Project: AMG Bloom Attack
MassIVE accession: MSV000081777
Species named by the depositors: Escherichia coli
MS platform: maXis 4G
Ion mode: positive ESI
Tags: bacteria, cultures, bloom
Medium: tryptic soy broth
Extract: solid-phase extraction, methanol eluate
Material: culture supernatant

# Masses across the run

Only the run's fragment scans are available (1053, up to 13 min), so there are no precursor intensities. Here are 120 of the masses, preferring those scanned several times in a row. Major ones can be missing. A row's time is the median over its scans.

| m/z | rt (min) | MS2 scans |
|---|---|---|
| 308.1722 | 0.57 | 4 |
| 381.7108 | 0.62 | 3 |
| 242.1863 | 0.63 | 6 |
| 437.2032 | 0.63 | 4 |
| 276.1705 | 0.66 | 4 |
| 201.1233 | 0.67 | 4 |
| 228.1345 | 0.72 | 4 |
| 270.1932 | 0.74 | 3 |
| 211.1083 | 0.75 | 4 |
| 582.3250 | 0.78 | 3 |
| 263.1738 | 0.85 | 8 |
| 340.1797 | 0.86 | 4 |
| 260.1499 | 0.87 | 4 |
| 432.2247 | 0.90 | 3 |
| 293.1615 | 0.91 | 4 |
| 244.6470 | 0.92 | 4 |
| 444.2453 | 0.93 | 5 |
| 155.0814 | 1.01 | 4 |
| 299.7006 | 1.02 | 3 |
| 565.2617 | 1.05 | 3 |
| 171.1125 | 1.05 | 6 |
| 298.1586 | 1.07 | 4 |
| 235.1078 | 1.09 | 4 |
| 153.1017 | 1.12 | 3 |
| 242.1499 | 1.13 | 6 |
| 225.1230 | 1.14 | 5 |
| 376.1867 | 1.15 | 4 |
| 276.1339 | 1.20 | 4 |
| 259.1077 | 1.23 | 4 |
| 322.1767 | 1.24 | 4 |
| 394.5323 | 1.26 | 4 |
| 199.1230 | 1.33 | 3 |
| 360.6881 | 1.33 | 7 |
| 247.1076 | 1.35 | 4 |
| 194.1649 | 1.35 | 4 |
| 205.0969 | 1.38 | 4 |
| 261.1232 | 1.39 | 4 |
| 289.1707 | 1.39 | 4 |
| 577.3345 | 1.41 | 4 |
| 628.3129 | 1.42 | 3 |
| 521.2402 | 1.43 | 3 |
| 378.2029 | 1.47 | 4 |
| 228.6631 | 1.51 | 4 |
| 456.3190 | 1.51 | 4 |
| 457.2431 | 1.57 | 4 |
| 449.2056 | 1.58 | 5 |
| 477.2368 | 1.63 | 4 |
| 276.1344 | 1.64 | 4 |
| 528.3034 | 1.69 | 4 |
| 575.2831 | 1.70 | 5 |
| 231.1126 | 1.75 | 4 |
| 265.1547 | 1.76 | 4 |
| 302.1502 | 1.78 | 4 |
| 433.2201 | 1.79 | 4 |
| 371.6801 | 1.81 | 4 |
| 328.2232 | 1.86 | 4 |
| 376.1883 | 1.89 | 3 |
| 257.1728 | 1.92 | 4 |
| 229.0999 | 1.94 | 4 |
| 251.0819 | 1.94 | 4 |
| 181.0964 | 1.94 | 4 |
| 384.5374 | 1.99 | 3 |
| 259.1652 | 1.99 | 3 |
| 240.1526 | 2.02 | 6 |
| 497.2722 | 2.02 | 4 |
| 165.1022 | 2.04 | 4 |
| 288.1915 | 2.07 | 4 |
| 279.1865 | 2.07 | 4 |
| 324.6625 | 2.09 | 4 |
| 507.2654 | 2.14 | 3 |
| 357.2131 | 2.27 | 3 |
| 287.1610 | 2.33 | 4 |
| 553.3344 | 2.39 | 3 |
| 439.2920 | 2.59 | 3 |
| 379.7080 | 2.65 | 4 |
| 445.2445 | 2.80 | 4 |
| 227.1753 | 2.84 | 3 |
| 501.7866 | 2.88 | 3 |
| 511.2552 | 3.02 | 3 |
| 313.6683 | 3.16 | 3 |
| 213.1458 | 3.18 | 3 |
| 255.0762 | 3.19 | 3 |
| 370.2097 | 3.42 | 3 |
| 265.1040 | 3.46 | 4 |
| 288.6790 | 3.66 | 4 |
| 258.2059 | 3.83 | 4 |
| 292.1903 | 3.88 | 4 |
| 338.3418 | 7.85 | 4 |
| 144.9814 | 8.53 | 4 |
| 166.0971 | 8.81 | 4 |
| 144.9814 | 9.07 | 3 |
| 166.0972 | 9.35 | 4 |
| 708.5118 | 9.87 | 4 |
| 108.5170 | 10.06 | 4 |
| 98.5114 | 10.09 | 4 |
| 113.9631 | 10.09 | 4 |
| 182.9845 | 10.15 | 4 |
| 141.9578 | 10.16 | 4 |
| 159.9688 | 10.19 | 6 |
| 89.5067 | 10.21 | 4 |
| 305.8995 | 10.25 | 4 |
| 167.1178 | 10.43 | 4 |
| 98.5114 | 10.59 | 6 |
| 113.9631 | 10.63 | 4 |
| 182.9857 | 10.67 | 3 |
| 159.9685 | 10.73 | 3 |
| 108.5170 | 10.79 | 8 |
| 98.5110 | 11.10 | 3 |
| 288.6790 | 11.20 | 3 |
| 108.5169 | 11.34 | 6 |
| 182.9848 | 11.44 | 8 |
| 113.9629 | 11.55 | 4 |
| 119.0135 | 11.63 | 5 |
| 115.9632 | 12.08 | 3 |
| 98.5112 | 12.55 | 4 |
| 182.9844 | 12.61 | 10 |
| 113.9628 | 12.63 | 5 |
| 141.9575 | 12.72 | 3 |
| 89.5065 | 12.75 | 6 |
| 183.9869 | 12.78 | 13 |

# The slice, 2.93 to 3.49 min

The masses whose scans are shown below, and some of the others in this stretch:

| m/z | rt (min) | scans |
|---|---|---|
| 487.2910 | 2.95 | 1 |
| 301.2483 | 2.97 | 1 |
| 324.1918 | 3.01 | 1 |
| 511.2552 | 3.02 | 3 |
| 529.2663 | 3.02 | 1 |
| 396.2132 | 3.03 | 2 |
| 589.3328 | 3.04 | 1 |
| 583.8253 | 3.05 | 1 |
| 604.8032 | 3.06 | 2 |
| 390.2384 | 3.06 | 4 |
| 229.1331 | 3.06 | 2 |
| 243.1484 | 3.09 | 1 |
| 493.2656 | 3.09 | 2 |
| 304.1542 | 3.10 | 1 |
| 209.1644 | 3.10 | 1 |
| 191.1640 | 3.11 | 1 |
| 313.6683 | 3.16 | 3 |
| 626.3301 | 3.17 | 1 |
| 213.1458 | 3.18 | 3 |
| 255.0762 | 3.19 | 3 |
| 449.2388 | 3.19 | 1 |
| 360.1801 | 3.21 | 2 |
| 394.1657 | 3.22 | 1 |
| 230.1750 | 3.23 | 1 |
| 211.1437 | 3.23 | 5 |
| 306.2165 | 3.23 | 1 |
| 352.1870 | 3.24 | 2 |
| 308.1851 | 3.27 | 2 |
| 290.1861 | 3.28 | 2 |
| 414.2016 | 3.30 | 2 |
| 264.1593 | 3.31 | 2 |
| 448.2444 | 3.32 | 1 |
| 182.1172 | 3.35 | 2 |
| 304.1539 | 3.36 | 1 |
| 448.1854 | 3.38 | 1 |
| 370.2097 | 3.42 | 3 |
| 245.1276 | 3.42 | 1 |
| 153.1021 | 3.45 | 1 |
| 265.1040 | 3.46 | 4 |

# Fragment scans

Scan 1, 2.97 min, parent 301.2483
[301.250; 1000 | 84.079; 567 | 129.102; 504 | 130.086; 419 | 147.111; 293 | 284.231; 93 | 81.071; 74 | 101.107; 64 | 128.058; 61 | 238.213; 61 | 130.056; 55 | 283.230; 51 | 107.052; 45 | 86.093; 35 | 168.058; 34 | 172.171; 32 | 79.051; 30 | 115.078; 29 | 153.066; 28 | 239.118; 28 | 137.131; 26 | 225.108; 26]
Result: [M+H]+ of C16H32N2O3; best candidate, uncertain: Lys-C10:0, CCCCCCCCCC(=O)NC(CCCCN)C(=O)O. Likely class: Carboxylic acids and derivatives.
Ranked candidates for C16H32N2O3 [M+H]+: Lys-C10:0, CCCCCCCCCC(=O)NC(CCCCN)C(=O)O (0.54); not listed (0.46)
Fragment ions: 81.071: C6H9+; 84.079: C5H10N+; 101.107: C5H13N2+; 129.102: C6H13N2O+; 130.086: C6H12NO2+; 137.131: C10H17+; 147.111: C6H15N2O2+; 172.171: C10H22NO+; 301.250: C16H33N2O3+ precursor

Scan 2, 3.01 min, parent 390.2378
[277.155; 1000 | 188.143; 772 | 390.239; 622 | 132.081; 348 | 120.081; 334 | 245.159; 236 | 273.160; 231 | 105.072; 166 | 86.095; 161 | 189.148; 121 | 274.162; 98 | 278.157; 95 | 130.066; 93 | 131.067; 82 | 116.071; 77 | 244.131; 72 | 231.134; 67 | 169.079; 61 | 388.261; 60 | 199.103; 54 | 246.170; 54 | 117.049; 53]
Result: Best ion formula, uncertain: C21H32N3O4+.
Fragment ions: 86.095: C5H12N+; 116.071: C5H10NO2+; 120.081: C8H10N+; 130.066: C9H8N+; 132.081: C9H10N+; 188.143: C13H18N+; 231.134: C10H19N2O4+; 246.170: C12H24NO4+; 273.160: C16H21N2O2+; 277.155: C15H21N2O3+; 390.239: C21H32N3O4+ precursor

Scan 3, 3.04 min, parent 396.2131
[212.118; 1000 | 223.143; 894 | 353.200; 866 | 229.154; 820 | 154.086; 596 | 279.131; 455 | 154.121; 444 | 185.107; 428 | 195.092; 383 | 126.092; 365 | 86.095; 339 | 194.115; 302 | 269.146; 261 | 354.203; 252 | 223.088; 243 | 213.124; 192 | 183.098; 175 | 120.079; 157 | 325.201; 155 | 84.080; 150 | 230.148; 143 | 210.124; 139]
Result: Ion C19H30N3O6+, likely [M+H]+ of C19H29N3O6; structure open. A better scan would help confirm this.
Fragment ions: 84.080: C5H10N+; 86.095: C5H12N+; 120.079: C8H10N+; 126.092: C7H12NO+; 154.086: C8H12NO2+; 154.121: C9H16NO+; 183.098: C5H15N2O5+; 185.107: C12H13N2+; 194.115: C11H16NO2+; 195.092: C13H11N2+; 210.124: C10H16N3O2+; 212.118: C13H14N3+; 223.143: C12H19N2O2+; 229.154: C11H21N2O3+; 230.148: C10H20N3O3+; 269.146: C13H21N2O4+; 279.131: C14H19N2O4+; 325.201: C18H29O5+ (CHN3O lost)

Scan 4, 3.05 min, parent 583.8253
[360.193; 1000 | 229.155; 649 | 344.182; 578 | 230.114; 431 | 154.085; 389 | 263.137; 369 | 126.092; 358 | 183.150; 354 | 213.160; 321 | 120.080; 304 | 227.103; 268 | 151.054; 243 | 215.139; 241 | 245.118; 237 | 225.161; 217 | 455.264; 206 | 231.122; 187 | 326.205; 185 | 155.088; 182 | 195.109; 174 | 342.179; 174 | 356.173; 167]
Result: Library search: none. No confident formula.

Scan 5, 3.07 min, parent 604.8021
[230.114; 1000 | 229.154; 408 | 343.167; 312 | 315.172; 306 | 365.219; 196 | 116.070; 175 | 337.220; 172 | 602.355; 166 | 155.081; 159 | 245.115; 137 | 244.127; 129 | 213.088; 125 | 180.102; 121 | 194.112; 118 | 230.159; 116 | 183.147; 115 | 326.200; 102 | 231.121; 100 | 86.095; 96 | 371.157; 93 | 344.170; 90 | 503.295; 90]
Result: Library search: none. No confident formula. Low-mass fragments fit 116.070 C5H10NO2+, 86.095 C5H12N+.

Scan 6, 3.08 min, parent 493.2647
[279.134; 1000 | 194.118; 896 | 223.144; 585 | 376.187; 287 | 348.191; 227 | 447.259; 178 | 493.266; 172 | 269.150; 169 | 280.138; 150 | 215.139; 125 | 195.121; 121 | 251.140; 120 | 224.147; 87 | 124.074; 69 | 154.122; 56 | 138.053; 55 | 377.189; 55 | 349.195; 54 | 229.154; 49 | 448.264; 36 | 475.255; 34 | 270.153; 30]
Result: Ion C24H37N4O7+, likely [M+H]+ of C24H36N4O7; structure open.
Fragment ions: 154.122: C9H16NO+; 194.118: C11H16NO2+; 215.139: C10H19N2O3+; 223.144: C12H19N2O2+; 229.154: C11H21N2O3+; 251.140: C13H19N2O3+; 269.150: C13H21N2O4+; 279.134: C14H19N2O4+; 376.187: C19H26N3O5+; 447.259: C23H35N4O5+ (CH2O2 lost); 493.266: C24H37N4O7+ precursor

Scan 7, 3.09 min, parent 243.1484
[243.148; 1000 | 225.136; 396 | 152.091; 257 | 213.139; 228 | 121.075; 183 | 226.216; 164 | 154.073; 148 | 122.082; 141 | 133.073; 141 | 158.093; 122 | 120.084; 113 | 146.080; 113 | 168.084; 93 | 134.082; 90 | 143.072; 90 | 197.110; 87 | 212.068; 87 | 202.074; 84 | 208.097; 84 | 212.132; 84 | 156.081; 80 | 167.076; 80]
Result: Best ion formula, uncertain: C15H19N2O+. A better scan would help confirm this.

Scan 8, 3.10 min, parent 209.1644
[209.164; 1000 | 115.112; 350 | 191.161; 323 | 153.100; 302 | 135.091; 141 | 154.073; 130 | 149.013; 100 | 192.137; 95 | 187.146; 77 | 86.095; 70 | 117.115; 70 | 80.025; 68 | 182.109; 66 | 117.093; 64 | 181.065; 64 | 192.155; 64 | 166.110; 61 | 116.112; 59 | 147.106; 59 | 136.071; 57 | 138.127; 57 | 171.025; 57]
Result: Ion formula C12H21N2O+; adduct and structure open. A better scan would help confirm this.

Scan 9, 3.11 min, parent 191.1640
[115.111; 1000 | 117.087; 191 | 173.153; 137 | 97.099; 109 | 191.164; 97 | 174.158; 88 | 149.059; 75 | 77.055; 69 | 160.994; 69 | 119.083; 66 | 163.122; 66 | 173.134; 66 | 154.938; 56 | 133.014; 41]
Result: Ion C10H23O3+, likely [M+H]+ of C10H22O3; structure open. Likely class: Organooxygen compounds. A better scan would help confirm this.
Ranked candidates for C10H22O3 [M+H]+: 1-(1-butoxypropan-2-yloxy)propan-2-ol, CCCCOCC(C)OCC(C)O (0.20); not listed (0.80)
Fragment ions: 115.111: C7H15O+ (C3H8O2 lost); 173.153: C10H21O2+ (H2O lost); 191.164: C10H23O3+ precursor

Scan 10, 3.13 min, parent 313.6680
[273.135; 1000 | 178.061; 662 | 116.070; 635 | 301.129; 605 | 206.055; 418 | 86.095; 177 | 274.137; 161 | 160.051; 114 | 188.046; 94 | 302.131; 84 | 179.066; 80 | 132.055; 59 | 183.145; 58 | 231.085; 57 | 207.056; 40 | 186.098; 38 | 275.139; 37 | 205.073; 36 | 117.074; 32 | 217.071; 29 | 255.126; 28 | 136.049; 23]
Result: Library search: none. No confident formula. Low-mass fragments fit 86.095 C5H12N+.

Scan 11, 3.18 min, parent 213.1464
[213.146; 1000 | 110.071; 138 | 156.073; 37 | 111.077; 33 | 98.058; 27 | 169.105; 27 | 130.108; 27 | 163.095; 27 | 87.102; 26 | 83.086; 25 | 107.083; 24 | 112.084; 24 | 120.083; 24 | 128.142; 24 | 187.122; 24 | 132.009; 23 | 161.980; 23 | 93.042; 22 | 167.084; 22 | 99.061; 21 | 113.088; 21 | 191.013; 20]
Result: Comes out with scan 9, and together they fit one molecule, C10H22O3, as [M+H]+ there and [M+Na]+ here. Without that clue: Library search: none. No confident formula.

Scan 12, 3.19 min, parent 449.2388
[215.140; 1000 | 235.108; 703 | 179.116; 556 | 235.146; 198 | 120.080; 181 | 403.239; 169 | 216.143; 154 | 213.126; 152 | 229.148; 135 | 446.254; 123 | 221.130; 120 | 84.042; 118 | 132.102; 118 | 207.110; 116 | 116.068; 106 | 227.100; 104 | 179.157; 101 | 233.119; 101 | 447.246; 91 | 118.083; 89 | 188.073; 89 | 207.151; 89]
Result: Ion C22H33N4O6+, likely [M+H]+ of C22H32N4O6; structure open. A better scan would help confirm this.
Fragment ions: 120.080: C8H10N+; 132.102: C6H14NO2+; 179.116: C10H15N2O+; 213.126: C15H17O+; 215.140: C10H19N2O3+; 221.130: C12H17N2O2+; 235.108: C12H15N2O3+

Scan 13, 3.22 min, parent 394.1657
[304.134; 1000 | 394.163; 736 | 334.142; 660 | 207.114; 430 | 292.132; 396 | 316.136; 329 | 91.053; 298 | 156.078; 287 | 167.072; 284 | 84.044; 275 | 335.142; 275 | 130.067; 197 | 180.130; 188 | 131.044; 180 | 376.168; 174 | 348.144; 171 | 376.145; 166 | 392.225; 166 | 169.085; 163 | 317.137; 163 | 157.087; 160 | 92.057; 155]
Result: Best ion formula, uncertain: C23H24NO5+. A better scan would help confirm this.
Fragment ions: 84.044: C4H6NO+; 91.053: C7H7+; 157.087: C8H13O3+; 167.072: C9H11O3+; 169.085: C9H13O3+; 207.114: C16H15+; 292.132: C19H18NO2+; 304.134: C20H18NO2+ (C3H6O3 lost); 317.137: C18H21O5+ (C5H3N lost); 334.142: C21H20NO3+ (C2H4O2 lost); 394.163: C23H24NO5+ precursor

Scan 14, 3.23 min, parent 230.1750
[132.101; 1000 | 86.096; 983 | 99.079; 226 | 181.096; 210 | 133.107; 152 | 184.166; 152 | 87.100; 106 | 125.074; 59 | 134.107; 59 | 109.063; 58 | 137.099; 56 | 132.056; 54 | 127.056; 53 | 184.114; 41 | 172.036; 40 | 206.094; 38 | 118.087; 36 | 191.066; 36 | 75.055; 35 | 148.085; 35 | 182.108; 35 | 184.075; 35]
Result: Ion C12H24NO3+, likely [M+H]+ of C12H23NO3; structure open. A better scan would help confirm this.
Fragment ions: 86.096: C5H12N+; 99.079: C6H11O+; 109.063: C7H9O+; 132.101: C6H14NO2+ (C6H10O lost)

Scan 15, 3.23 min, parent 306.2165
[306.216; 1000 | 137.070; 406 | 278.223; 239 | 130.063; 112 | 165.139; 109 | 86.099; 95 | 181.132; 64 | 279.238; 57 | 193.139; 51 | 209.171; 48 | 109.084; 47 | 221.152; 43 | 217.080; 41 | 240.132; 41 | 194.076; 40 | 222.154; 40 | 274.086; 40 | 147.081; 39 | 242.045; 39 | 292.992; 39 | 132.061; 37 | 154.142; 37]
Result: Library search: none. Ranked ion formulas (unconfirmed): C17H28N3O2+, score 0.20. Neutral losses: CO to 278.223. Low-mass fragments fit 165.139 C10H17N2+.

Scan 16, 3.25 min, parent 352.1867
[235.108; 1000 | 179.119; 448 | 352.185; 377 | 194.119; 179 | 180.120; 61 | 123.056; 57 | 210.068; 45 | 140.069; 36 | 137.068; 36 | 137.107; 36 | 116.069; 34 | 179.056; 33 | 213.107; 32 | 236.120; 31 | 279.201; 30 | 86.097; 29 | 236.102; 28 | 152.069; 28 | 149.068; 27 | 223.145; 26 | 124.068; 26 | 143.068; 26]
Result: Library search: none. Ranked ion formulas (unconfirmed): C17H26N3O5+, score 0.19.

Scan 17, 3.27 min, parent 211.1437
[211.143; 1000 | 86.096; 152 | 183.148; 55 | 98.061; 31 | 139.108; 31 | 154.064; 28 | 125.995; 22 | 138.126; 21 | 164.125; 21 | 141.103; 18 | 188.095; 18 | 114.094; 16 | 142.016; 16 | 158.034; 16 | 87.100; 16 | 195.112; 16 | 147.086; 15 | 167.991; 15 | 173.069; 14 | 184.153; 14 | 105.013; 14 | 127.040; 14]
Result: Best ion formula, uncertain: C11H19N2O2+.
Fragment ions: 86.096: C5H12N+; 98.061: C5H8NO+; 138.126: C9H16N+ (C2H3NO2 lost); 141.103: C7H13N2O+ (C4H6O lost); 183.148: C10H19N2O+ (CO lost); 195.112: C10H15N2O2+ (CH4 lost); 211.143: C11H19N2O2+ precursor

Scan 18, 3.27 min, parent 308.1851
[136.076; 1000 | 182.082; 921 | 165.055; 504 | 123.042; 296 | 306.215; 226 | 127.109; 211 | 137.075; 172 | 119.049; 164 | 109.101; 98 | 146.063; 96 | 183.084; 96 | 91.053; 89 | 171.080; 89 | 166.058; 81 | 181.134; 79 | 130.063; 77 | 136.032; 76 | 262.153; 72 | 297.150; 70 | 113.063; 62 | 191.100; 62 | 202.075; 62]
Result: Likely Tyr-C8:0, CCCCCCCC(=O)NC(Cc1ccc(O)cc1)C(=O)O or a close isomer (C17H25NO4, [M+H]+). Likely class: Carboxylic acids and derivatives. A better scan would help confirm this.
Ranked candidates for C17H25NO4 [M+H]+: Tyr-C8:0, CCCCCCCC(=O)NC(Cc1ccc(O)cc1)C(=O)O (0.28); CCC(CC)CCC(=O)NC(Cc1ccc(O)cc1)C(=O)O (in silico) (0.04); not listed (0.68)
Fragment ions: 91.053: C7H7+; 109.101: C8H13+; 119.049: C8H7O+; 130.063: C9H8N+; 136.076: C8H10NO+; 165.055: C9H9O3+; 182.082: C9H12NO3+

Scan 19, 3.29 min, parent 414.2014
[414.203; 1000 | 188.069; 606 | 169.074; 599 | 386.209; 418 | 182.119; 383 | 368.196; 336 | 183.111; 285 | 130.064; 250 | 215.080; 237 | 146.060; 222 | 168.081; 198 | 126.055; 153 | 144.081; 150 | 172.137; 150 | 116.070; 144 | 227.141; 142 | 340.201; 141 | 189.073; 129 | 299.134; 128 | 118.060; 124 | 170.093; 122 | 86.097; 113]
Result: Ion C22H28N3O5+, likely [M+H]+ of C22H27N3O5; structure open.
Fragment ions: 86.097: C5H12N+; 116.070: C5H10NO2+; 118.060: C3H8N3O2+; 126.055: C6H8NO2+; 130.064: C9H8N+; 144.081: C10H10N+; 146.060: C9H8NO+; 168.081: C12H10N+; 183.111: C9H15N2O2+; 188.069: C11H10NO2+; 215.080: C12H11N2O2+; 227.141: C16H19O+; 340.201: C20H26N3O2+ (C2H2O3 lost); 368.196: C21H26N3O3+ (CH2O2 lost); 386.209: C21H28N3O4+ (CO lost); 414.203: C22H28N3O5+ precursor

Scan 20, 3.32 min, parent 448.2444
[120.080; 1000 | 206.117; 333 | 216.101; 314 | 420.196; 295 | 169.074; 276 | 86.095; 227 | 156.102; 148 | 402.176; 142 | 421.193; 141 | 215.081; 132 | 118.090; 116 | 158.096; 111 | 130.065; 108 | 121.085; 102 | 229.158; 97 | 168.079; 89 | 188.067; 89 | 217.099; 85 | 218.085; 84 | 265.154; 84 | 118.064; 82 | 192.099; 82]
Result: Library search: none. Ranked ion formulas (unconfirmed): C21H39NO7P+, score 0.09. Low-mass fragments fit 130.065 C9H8N+, 86.095 C5H12N+.

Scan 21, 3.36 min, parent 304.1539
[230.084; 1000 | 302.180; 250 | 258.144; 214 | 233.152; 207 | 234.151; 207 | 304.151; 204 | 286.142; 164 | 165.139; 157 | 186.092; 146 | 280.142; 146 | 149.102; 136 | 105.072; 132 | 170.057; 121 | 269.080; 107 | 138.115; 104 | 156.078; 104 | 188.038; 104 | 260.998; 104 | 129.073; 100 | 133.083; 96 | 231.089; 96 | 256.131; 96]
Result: Ion formula C17H22NO4+; adduct and structure open. A better scan would help confirm this. Much of the strong signal is not assigned to this ion.

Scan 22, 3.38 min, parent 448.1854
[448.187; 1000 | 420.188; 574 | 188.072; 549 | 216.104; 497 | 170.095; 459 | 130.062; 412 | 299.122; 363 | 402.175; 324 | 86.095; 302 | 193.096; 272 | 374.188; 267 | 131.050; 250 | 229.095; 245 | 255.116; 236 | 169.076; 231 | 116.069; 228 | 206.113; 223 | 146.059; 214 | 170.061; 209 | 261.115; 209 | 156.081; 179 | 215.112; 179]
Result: Best ion formula, uncertain: C25H26N3O5+. A better scan would help confirm this.
Fragment ions: 86.095: C5H12N+; 116.069: C5H10NO2+; 131.050: C9H7O+; 146.059: C9H8NO+; 156.081: C11H10N+; 169.076: C11H9N2+; 170.095: C12H12N+; 188.072: C11H10NO2+; 193.096: C10H13N2O2+; 206.113: C7H16N3O4+; 229.095: C13H13N2O2+; 255.116: C20H15+; 374.188: C23H24N3O2+ (C2H2O3 lost); 420.188: C24H26N3O4+ (CO lost); 448.187: C25H26N3O5+ precursor

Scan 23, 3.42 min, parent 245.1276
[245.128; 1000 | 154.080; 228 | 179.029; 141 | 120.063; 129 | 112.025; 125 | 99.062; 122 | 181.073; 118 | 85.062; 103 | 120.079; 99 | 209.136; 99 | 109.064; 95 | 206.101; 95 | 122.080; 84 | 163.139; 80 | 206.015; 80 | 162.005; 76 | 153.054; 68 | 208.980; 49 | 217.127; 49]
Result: Best ion formula, uncertain: C14H17N2O2+. A better scan would help confirm this.

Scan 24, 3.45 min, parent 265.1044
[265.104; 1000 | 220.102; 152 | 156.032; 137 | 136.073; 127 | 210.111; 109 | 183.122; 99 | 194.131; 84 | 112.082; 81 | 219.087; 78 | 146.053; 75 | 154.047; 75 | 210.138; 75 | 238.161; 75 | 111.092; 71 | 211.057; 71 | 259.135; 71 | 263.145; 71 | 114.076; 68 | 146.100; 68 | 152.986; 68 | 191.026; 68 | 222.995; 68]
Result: Best ion formula, uncertain: C12H18NaO5+. This ion alone may not settle the call.

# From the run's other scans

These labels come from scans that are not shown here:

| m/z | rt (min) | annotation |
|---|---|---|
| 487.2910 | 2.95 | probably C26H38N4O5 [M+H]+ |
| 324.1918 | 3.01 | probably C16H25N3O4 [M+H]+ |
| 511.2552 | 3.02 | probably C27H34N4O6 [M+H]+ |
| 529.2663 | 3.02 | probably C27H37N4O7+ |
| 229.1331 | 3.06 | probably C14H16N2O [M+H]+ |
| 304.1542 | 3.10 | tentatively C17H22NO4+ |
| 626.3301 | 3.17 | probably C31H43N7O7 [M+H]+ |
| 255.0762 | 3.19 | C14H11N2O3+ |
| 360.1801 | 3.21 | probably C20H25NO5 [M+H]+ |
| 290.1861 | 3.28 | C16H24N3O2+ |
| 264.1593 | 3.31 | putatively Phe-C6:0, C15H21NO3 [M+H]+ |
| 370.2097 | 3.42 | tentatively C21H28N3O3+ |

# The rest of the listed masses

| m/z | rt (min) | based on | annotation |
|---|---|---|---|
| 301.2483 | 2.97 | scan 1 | tentatively Lys-C10:0, C16H32N2O3 [M+H]+ |
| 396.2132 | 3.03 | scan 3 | probably C19H29N3O6 [M+H]+ |
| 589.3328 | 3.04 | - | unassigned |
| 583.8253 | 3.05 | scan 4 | unassigned |
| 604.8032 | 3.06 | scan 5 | unassigned |
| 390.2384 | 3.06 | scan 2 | tentatively C21H32N3O4+ |
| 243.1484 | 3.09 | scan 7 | tentatively C15H19N2O+ |
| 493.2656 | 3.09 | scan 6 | probably C24H36N4O7 [M+H]+ |
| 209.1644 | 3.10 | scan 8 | probably C12H21N2O+ |
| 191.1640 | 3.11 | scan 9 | probably C10H22O3 [M+H]+ |
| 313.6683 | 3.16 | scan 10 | unassigned |
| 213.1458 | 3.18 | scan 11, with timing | probably [M+Na]+ of the molecule that gives 191.1640 (C10H22O3) |
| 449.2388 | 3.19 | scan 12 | probably C22H32N4O6 [M+H]+ |
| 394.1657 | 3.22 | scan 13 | tentatively C23H24NO5+ |
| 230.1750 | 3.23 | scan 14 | probably C12H23NO3 [M+H]+ |
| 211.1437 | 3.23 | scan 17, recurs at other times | tentatively C11H19N2O2+ (perhaps background, or a peak's tail) |
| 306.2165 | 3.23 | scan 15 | unassigned |
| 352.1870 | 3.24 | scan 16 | unassigned |
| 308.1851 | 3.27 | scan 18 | likely Tyr-C8:0 or an isomer, C17H25NO4 [M+H]+ |
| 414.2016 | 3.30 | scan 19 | probably C22H27N3O5 [M+H]+ |
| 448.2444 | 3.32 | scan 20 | unassigned |
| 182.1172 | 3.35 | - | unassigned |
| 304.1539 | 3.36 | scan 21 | probably C17H22NO4+ (the spectrum may be mixed) |
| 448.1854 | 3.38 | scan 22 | tentatively C25H26N3O5+ |
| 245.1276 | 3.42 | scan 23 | tentatively C14H17N2O2+ |
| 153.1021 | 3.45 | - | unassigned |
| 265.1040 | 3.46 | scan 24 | tentatively C12H18NaO5+ |

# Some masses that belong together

- At 3.11 min, 2 masses probably come from one molecule, C10H22O3: 191.1640 [M+H]+ and 213.1458 [M+Na]+.